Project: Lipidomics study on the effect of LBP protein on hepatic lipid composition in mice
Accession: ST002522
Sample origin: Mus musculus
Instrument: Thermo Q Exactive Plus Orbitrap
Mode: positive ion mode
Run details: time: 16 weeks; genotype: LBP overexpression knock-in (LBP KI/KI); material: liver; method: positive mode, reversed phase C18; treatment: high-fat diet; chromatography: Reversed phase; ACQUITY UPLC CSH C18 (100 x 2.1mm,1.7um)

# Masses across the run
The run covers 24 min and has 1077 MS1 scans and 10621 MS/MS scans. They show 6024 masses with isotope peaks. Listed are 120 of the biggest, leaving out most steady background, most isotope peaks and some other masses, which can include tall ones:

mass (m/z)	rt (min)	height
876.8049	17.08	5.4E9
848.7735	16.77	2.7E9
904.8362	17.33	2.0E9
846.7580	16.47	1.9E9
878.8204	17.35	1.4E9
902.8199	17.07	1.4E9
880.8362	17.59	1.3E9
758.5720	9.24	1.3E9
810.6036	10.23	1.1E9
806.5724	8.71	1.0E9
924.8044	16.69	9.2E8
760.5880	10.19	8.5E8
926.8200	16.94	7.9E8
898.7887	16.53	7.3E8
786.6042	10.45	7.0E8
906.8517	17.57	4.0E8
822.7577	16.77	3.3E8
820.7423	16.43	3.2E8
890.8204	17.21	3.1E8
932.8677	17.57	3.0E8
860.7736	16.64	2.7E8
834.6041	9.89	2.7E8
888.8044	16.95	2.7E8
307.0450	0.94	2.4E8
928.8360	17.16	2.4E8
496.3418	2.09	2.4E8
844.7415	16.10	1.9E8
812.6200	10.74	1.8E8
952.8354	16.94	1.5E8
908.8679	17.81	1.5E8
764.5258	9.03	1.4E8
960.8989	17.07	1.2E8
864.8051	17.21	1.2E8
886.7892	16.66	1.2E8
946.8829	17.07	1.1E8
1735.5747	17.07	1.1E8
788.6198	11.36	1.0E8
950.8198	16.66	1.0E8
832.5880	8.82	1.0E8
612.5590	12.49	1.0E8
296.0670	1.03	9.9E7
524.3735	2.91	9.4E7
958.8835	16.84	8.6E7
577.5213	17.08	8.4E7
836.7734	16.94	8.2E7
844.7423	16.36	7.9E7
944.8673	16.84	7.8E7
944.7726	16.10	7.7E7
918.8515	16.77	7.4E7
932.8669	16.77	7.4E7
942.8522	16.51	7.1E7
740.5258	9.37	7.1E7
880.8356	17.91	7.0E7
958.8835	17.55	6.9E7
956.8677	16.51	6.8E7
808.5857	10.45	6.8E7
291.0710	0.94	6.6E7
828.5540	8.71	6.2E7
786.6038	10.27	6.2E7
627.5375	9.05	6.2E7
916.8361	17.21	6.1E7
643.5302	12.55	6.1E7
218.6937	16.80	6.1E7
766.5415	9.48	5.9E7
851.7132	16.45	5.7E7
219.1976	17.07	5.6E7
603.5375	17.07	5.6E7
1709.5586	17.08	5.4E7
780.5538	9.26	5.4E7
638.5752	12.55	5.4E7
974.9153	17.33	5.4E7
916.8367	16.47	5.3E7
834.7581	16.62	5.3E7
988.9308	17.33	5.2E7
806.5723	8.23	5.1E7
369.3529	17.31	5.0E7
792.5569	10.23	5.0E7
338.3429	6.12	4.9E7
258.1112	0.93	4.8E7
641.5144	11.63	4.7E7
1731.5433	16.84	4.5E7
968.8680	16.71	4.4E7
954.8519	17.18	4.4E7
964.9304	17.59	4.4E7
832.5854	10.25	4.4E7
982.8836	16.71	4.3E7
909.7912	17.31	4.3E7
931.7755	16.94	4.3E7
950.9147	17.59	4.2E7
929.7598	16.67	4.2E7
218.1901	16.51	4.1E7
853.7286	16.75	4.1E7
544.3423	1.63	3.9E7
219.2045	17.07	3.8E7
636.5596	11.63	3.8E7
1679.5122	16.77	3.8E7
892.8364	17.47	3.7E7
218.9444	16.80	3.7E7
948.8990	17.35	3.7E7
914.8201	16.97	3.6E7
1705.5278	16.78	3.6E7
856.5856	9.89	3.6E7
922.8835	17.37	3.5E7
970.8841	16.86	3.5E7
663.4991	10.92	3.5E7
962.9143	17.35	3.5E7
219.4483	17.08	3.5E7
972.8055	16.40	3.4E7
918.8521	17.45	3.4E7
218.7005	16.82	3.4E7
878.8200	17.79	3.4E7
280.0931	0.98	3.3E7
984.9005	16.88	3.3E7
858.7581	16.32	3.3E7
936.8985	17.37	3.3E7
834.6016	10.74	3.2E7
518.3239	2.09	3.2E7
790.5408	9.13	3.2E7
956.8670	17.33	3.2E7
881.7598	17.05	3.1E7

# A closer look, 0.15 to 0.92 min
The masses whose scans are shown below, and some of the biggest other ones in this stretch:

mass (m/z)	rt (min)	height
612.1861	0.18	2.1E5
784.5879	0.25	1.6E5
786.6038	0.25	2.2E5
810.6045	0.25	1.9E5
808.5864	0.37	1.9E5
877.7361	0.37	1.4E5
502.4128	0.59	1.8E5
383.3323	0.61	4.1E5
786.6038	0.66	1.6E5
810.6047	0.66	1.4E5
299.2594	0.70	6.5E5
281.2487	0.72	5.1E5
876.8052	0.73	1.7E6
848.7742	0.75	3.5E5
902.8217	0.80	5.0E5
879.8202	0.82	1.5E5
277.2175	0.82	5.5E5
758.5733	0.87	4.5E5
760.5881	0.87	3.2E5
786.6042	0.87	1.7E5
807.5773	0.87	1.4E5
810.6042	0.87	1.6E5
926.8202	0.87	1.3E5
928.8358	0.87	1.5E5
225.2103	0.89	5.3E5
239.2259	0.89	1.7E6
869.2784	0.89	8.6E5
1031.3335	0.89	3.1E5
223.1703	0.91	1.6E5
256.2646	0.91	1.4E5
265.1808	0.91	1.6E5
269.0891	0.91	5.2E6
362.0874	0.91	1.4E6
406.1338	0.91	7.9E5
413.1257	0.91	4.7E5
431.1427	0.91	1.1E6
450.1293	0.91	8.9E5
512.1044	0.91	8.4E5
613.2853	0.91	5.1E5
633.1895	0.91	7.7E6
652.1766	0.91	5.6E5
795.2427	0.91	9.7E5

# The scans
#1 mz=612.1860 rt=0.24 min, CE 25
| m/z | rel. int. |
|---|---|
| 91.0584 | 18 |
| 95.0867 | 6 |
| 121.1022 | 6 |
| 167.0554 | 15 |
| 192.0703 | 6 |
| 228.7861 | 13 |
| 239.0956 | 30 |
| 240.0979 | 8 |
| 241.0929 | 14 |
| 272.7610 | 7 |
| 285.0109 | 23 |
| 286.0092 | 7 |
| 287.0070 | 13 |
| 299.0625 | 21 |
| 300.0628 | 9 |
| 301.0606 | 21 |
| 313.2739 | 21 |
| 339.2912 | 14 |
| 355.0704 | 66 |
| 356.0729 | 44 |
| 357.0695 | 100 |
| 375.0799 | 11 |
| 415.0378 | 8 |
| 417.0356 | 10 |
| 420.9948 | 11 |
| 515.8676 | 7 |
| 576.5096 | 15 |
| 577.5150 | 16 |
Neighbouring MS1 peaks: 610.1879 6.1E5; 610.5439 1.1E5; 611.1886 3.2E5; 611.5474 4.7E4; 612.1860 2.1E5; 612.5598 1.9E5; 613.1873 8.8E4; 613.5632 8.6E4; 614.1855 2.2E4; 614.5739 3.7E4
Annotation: Fragments with one fitting formula: 95.0867 C7H11+. Formula: undetermined. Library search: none.

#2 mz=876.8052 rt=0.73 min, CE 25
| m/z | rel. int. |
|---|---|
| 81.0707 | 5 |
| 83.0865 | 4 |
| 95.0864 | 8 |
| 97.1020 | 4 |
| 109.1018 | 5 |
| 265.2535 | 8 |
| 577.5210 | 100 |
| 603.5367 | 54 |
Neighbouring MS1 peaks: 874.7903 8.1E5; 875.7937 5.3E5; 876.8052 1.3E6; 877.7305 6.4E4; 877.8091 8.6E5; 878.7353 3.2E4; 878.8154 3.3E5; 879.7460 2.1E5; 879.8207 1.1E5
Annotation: triacylglycerol; TG 52:2; C55H102O6; [M+NH4]+.
Assigned peaks:
m/z 81.0707 C6H9+
m/z 83.0865 C6H11+
m/z 95.0864 C7H11+
m/z 97.1020 C7H13+
m/z 109.1018 C8H13+

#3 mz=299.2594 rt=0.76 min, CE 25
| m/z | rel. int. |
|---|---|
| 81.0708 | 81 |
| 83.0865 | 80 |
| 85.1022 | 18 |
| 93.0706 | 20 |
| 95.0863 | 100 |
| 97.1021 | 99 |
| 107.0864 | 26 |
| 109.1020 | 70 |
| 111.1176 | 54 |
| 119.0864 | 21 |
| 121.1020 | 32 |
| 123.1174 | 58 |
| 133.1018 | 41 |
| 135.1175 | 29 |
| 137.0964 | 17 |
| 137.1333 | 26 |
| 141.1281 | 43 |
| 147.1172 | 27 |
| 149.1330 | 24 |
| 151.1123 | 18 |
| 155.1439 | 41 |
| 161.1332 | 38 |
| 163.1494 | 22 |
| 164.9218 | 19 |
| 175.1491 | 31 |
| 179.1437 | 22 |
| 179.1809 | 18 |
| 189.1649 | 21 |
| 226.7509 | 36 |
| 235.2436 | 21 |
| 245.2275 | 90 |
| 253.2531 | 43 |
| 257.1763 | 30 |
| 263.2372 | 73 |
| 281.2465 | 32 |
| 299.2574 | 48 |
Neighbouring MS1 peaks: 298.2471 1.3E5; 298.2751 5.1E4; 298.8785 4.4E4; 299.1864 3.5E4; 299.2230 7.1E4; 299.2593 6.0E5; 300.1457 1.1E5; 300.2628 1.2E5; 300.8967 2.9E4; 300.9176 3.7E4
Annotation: Level 3: related to FA 18:2, with +H2O (+18.0106 Da). Ion formula C18H35O3+. Suggests water added: a hydrated form, or a less dehydrated ion of the same compound. Treat the relationship as a lead only.
Assigned peaks:
m/z 81.0708 C6H9+
m/z 83.0865 C6H11+
m/z 85.1022 C6H13+
m/z 93.0706 C7H9+
m/z 95.0863 C7H11+
m/z 97.1021 C7H13+
m/z 107.0864 C8H11+
m/z 109.1020 C8H13+
m/z 111.1176 C8H15+
m/z 119.0864 C9H11+
m/z 123.1174 C9H15+
m/z 133.1018 C10H13+
m/z 135.1175 C10H15+
m/z 137.0964 C9H13O+
m/z 137.1333 C10H17+
m/z 141.1281 C9H17O+
m/z 147.1172 C11H15+
m/z 149.1330 C11H17+
m/z 151.1123 C10H15O+
m/z 155.1439 C10H19O+
m/z 161.1332 C12H17+
m/z 163.1494 C12H19+
m/z 179.1809 C13H23+
m/z 245.2275 C18H29+
m/z 299.2574 precursor

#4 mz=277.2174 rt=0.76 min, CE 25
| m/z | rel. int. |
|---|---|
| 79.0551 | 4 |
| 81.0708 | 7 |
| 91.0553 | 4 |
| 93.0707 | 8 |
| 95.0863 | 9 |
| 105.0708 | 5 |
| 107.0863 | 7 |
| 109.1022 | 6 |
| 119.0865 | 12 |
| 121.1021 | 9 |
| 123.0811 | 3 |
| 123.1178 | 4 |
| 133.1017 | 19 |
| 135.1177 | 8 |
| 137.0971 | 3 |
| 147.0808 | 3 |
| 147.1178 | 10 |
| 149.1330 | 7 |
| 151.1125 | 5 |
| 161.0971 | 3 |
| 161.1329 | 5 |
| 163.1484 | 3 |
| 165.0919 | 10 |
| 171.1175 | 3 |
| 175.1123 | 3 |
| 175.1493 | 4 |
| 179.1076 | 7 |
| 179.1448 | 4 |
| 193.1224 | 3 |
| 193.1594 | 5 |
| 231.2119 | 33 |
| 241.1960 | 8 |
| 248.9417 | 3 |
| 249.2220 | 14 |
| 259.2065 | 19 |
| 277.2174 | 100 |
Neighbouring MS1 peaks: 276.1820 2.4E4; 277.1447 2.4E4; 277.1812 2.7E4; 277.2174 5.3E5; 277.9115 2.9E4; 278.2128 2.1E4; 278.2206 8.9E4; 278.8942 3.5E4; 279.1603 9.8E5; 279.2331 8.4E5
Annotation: Composition C18H29O2+; not identified further. May be an in-source fragment.
Assigned peaks:
m/z 79.0551 C6H7+
m/z 81.0708 C6H9+
m/z 91.0553 C7H7+
m/z 93.0707 C7H9+
m/z 95.0863 C7H11+
m/z 105.0708 C8H9+
m/z 107.0863 C8H11+
m/z 109.1022 C8H13+
m/z 119.0865 C9H11+
m/z 123.0811 C8H11O+
m/z 123.1178 C9H15+
m/z 133.1017 C10H13+
m/z 135.1177 C10H15+
m/z 137.0971 C9H13O+
m/z 147.0808 C10H11O+
m/z 147.1178 C11H15+
m/z 149.1330 C11H17+
m/z 151.1125 C10H15O+
m/z 161.0971 C11H13O+
m/z 161.1329 C12H17+
m/z 165.0919 C10H13O2+
m/z 175.1123 C12H15O+
m/z 175.1493 C13H19+
m/z 179.1076 C11H15O2+
m/z 179.1448 C12H19O+
m/z 193.1594 C13H21O+
m/z 231.2119 C17H27+
m/z 277.2174 precursor

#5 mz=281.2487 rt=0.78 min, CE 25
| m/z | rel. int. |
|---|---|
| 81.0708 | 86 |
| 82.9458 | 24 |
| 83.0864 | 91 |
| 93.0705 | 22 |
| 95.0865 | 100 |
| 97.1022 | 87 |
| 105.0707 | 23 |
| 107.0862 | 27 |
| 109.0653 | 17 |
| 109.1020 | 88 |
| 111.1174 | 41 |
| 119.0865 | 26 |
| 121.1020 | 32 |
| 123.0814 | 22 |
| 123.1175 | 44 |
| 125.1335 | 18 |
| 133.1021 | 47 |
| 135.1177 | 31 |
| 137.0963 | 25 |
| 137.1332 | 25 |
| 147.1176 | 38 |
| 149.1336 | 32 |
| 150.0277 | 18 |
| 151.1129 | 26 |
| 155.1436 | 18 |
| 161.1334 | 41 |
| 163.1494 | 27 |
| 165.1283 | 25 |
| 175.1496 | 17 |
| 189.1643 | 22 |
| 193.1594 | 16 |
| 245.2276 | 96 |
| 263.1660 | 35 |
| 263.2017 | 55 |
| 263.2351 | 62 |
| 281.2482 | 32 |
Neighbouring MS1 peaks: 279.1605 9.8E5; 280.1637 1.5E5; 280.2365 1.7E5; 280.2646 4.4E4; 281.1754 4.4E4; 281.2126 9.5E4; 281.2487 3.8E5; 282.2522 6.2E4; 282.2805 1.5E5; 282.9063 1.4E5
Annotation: Composition C18H33O2+; not identified further. Likely class: Fatty Acyls.
Assigned peaks:
m/z 81.0708 C6H9+
m/z 83.0864 C6H11+
m/z 93.0705 C7H9+
m/z 95.0865 C7H11+
m/z 97.1022 C7H13+
m/z 105.0707 C8H9+
m/z 107.0862 C8H11+
m/z 109.0653 C7H9O+
m/z 109.1020 C8H13+
m/z 111.1174 C8H15+
m/z 119.0865 C9H11+
m/z 123.0814 C8H11O+
m/z 123.1175 C9H15+
m/z 125.1335 C9H17+
m/z 133.1021 C10H13+
m/z 135.1177 C10H15+
m/z 137.0963 C9H13O+
m/z 137.1332 C10H17+
m/z 147.1176 C11H15+
m/z 149.1336 C11H17+
m/z 151.1129 C10H15O+
m/z 155.1436 C10H19O+
m/z 163.1494 C12H19+
m/z 165.1283 C11H17O+
m/z 193.1594 C13H21O+
m/z 245.2276 C18H29+
m/z 281.2482 precursor

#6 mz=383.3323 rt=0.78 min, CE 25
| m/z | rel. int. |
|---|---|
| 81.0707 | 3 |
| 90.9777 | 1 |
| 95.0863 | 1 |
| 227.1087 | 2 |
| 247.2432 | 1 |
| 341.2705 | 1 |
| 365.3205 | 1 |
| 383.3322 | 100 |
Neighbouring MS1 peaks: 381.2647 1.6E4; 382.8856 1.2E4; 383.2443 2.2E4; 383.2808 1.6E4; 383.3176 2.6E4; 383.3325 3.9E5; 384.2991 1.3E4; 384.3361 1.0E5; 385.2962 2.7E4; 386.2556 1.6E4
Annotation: Composition C27H43O+; not identified further. Likely class: Steroids and steroid derivatives.
Assigned peaks:
m/z 81.0707 C6H9+
m/z 95.0863 C7H11+
m/z 247.2432 C18H31+
m/z 383.3322 precursor

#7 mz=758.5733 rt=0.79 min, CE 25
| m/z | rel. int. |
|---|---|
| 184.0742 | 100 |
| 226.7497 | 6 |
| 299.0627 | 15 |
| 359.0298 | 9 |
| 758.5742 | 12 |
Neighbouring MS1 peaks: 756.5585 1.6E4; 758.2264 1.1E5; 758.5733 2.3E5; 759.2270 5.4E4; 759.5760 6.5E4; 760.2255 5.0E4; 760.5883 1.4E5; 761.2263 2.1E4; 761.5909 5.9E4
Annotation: phosphatidylcholine; PC 34:2; C42H80NO8P; [M+H]+.
Assigned peaks:
m/z 184.0742 C5H15NO4P+
m/z 758.5742 precursor

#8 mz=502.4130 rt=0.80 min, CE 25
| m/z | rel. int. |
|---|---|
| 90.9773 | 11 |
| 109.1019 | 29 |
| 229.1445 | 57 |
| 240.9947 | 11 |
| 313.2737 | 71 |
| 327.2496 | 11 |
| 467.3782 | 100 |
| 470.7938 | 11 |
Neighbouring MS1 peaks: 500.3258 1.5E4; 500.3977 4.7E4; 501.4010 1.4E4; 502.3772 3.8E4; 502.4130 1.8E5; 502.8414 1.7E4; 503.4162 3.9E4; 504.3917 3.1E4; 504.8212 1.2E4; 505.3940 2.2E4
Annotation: Ion formula probably C28H56NO6+.
Assigned peaks:
m/z 109.1019 C8H13+
m/z 229.1445 C12H21O4+
m/z 467.3782 C28H51O5+

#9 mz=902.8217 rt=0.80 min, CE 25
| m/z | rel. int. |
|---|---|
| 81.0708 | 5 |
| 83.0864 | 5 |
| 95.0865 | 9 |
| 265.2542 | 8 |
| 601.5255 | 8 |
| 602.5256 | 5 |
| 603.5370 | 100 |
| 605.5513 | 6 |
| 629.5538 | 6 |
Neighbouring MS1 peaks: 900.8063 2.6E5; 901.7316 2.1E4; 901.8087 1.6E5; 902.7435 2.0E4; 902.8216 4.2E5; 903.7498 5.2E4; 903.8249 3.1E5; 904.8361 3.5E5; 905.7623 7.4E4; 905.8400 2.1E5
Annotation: Level 3: TG 54:3 | C57H104O6 | [M+NH4]+.
Assigned peaks:
m/z 81.0708 C6H9+
m/z 83.0864 C6H11+
m/z 95.0865 C7H11+
m/z 265.2542 C18H33O+
m/z 601.5255 C39H69O4+
m/z 629.5538 C41H73O4+

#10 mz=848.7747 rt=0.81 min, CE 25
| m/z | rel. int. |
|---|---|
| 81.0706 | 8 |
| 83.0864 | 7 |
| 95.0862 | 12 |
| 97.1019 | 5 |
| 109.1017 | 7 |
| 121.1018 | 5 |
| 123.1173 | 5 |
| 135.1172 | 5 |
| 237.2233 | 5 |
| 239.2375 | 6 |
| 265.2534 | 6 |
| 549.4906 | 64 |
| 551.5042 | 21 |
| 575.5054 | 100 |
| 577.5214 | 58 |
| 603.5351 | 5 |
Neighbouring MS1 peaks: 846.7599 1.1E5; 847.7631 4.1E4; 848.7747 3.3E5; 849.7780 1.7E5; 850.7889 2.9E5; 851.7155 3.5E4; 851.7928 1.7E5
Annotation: Lipid: TG 50:2 (C53H98O6, [M+NH4]+).
Assigned peaks:
m/z 81.0706 C6H9+
m/z 83.0864 C6H11+
m/z 95.0862 C7H11+
m/z 97.1019 C7H13+
m/z 109.1017 C8H13+
m/z 123.1173 C9H15+
m/z 135.1172 C10H15+
m/z 237.2233 C16H29O+
m/z 549.4906 C35H65O4+

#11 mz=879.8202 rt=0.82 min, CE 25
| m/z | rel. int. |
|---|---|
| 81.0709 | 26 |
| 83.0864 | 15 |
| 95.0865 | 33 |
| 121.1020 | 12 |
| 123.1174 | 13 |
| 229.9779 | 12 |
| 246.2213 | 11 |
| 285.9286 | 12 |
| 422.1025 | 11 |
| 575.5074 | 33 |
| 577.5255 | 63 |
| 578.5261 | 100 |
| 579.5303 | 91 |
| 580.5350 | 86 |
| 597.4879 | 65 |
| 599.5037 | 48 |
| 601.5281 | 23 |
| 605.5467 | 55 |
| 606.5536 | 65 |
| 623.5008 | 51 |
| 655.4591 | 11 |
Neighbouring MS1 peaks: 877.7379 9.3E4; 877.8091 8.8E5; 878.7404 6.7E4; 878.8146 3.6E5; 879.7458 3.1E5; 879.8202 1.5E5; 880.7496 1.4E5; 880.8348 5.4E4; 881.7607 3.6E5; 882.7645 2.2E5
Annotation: Ion formula probably C55H108NO6+. The selected precursor is its M+1 isotope peak. The spectrum may be mixed.

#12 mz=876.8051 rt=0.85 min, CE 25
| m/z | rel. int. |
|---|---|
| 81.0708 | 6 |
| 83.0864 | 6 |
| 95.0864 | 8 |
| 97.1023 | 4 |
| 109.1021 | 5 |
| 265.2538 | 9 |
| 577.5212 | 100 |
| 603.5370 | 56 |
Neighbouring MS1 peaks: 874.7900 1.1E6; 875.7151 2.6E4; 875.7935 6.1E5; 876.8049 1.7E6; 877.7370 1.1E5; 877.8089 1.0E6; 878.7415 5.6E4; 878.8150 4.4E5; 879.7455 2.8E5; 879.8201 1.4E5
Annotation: Lipid: TG 52:2 (C55H102O6, [M+NH4]+).
Assigned peaks:
m/z 81.0708 C6H9+
m/z 83.0864 C6H11+
m/z 95.0864 C7H11+
m/z 97.1023 C7H13+
m/z 109.1021 C8H13+
m/z 265.2538 C18H33O+

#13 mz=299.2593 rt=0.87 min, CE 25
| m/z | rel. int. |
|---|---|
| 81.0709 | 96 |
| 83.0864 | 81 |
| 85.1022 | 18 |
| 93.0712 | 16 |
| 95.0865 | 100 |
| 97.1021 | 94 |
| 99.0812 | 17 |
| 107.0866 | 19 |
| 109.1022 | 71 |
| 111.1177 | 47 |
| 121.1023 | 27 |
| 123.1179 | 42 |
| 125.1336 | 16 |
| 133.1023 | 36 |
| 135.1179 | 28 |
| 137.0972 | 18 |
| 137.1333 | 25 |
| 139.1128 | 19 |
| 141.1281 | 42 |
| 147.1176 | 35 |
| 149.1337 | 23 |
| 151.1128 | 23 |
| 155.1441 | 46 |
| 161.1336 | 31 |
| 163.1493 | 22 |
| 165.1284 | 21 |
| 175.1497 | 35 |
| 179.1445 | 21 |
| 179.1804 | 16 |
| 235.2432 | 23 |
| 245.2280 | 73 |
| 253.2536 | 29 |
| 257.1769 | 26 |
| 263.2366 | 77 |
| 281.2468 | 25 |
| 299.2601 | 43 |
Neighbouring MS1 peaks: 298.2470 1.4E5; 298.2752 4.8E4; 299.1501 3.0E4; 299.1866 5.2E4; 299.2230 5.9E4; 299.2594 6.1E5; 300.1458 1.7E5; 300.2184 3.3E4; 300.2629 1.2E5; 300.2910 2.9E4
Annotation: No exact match. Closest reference: FA 18:2 ([M+H]+ 281.2475), shifted by +18.0106 (+H2O). Ion formula C18H35O3+. Most simply water added: a hydrated form, or a less dehydrated ion of the same compound, position undetermined. The formula is firmer than the structure.
Assigned peaks:
m/z 81.0709 C6H9+
m/z 83.0864 C6H11+
m/z 85.1022 C6H13+
m/z 93.0712 C7H9+
m/z 95.0865 C7H11+
m/z 97.1021 C7H13+
m/z 99.0812 C6H11O+
m/z 107.0866 C8H11+
m/z 109.1022 C8H13+
m/z 111.1177 C8H15+
m/z 123.1179 C9H15+
m/z 125.1336 C9H17+
m/z 133.1023 C10H13+
m/z 135.1179 C10H15+
m/z 137.0972 C9H13O+
m/z 137.1333 C10H17+
m/z 139.1128 C9H15O+
m/z 141.1281 C9H17O+
m/z 147.1176 C11H15+
m/z 149.1337 C11H17+
m/z 151.1128 C10H15O+
m/z 155.1441 C10H19O+
m/z 161.1336 C12H17+
m/z 163.1493 C12H19+
m/z 179.1804 C13H23+
m/z 245.2280 C18H29+
m/z 299.2601 precursor

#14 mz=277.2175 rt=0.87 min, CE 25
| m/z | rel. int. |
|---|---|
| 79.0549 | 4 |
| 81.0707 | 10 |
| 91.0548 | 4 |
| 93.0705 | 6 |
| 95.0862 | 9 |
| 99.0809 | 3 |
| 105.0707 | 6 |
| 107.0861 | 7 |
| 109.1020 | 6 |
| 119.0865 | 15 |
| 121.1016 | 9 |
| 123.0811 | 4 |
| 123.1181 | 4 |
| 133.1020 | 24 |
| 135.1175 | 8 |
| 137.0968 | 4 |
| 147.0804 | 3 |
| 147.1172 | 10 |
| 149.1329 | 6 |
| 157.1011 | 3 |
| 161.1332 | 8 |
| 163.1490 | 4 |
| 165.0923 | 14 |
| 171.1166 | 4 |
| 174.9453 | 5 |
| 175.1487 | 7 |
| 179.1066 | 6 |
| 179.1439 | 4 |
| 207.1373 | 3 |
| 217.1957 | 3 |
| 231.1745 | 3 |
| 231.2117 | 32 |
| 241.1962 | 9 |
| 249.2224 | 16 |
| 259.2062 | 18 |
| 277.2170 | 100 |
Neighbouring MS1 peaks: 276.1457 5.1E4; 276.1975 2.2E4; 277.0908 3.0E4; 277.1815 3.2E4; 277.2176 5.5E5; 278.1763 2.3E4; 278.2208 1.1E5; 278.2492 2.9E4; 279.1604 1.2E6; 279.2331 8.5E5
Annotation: Composition C18H29O2+; not identified further.
Assigned peaks:
m/z 79.0549 C6H7+
m/z 81.0707 C6H9+
m/z 91.0548 C7H7+
m/z 93.0705 C7H9+
m/z 95.0862 C7H11+
m/z 99.0809 C6H11O+
m/z 105.0707 C8H9+
m/z 107.0861 C8H11+
m/z 109.1020 C8H13+
m/z 119.0865 C9H11+
m/z 123.0811 C8H11O+
m/z 123.1181 C9H15+
m/z 133.1020 C10H13+
m/z 135.1175 C10H15+
m/z 137.0968 C9H13O+
m/z 147.1172 C11H15+
m/z 149.1329 C11H17+
m/z 161.1332 C12H17+
m/z 163.1490 C12H19+
m/z 165.0923 C10H13O2+
m/z 175.1487 C13H19+
m/z 179.1439 C12H19O+
m/z 231.2117 C17H27+
m/z 241.1962 C18H25+
m/z 249.2224 C17H29O+
m/z 277.2170 precursor

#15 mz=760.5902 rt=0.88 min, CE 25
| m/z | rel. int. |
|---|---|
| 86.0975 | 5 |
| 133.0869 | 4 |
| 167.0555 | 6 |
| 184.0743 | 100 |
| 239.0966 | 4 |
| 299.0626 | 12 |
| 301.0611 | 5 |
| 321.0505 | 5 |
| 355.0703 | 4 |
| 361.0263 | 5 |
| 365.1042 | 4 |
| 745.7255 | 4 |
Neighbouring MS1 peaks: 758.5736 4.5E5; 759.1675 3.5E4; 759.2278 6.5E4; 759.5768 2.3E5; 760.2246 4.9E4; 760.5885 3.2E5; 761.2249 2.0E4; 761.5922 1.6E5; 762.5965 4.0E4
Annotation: phosphatidylcholine; PC 34:1; C42H82NO8P; [M+H]+.
Assigned peaks:
m/z 86.0975 C5H12N+
m/z 184.0743 C5H15NO4P+

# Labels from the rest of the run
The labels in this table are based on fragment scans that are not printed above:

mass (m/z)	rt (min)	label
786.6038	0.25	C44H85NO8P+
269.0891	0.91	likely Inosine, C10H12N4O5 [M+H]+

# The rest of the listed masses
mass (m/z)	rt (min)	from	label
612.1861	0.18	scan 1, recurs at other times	no label (perhaps background, or a peak's tail)
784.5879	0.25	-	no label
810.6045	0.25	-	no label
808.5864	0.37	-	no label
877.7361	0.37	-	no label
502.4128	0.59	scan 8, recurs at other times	tentatively C28H56NO6+ (perhaps background, or a peak's tail)
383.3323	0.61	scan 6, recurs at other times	C27H43O+ (perhaps background, or a peak's tail)
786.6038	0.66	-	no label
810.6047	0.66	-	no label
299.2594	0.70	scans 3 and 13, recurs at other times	C18H35O3+ (perhaps background, or a peak's tail)
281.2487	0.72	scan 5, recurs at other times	C18H33O2+ (perhaps background, or a peak's tail)
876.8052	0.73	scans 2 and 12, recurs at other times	TG 52:2, C55H102O6 [M+NH4]+ (perhaps background, or a peak's tail)
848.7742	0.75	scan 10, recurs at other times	TG 50:2, C53H98O6 [M+NH4]+ (perhaps background, or a peak's tail)
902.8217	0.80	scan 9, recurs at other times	TG 54:3, C57H104O6 [M+NH4]+ (perhaps background, or a peak's tail)
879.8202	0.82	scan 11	perhaps an isotope peak of C55H108NO6+
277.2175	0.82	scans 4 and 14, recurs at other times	C18H29O2+ (perhaps background, or a peak's tail)
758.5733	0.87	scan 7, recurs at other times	PC 34:2, C42H80NO8P [M+H]+ (perhaps background, or a peak's tail)
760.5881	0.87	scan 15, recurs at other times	PC 34:1, C42H82NO8P [M+H]+ (perhaps background, or a peak's tail)
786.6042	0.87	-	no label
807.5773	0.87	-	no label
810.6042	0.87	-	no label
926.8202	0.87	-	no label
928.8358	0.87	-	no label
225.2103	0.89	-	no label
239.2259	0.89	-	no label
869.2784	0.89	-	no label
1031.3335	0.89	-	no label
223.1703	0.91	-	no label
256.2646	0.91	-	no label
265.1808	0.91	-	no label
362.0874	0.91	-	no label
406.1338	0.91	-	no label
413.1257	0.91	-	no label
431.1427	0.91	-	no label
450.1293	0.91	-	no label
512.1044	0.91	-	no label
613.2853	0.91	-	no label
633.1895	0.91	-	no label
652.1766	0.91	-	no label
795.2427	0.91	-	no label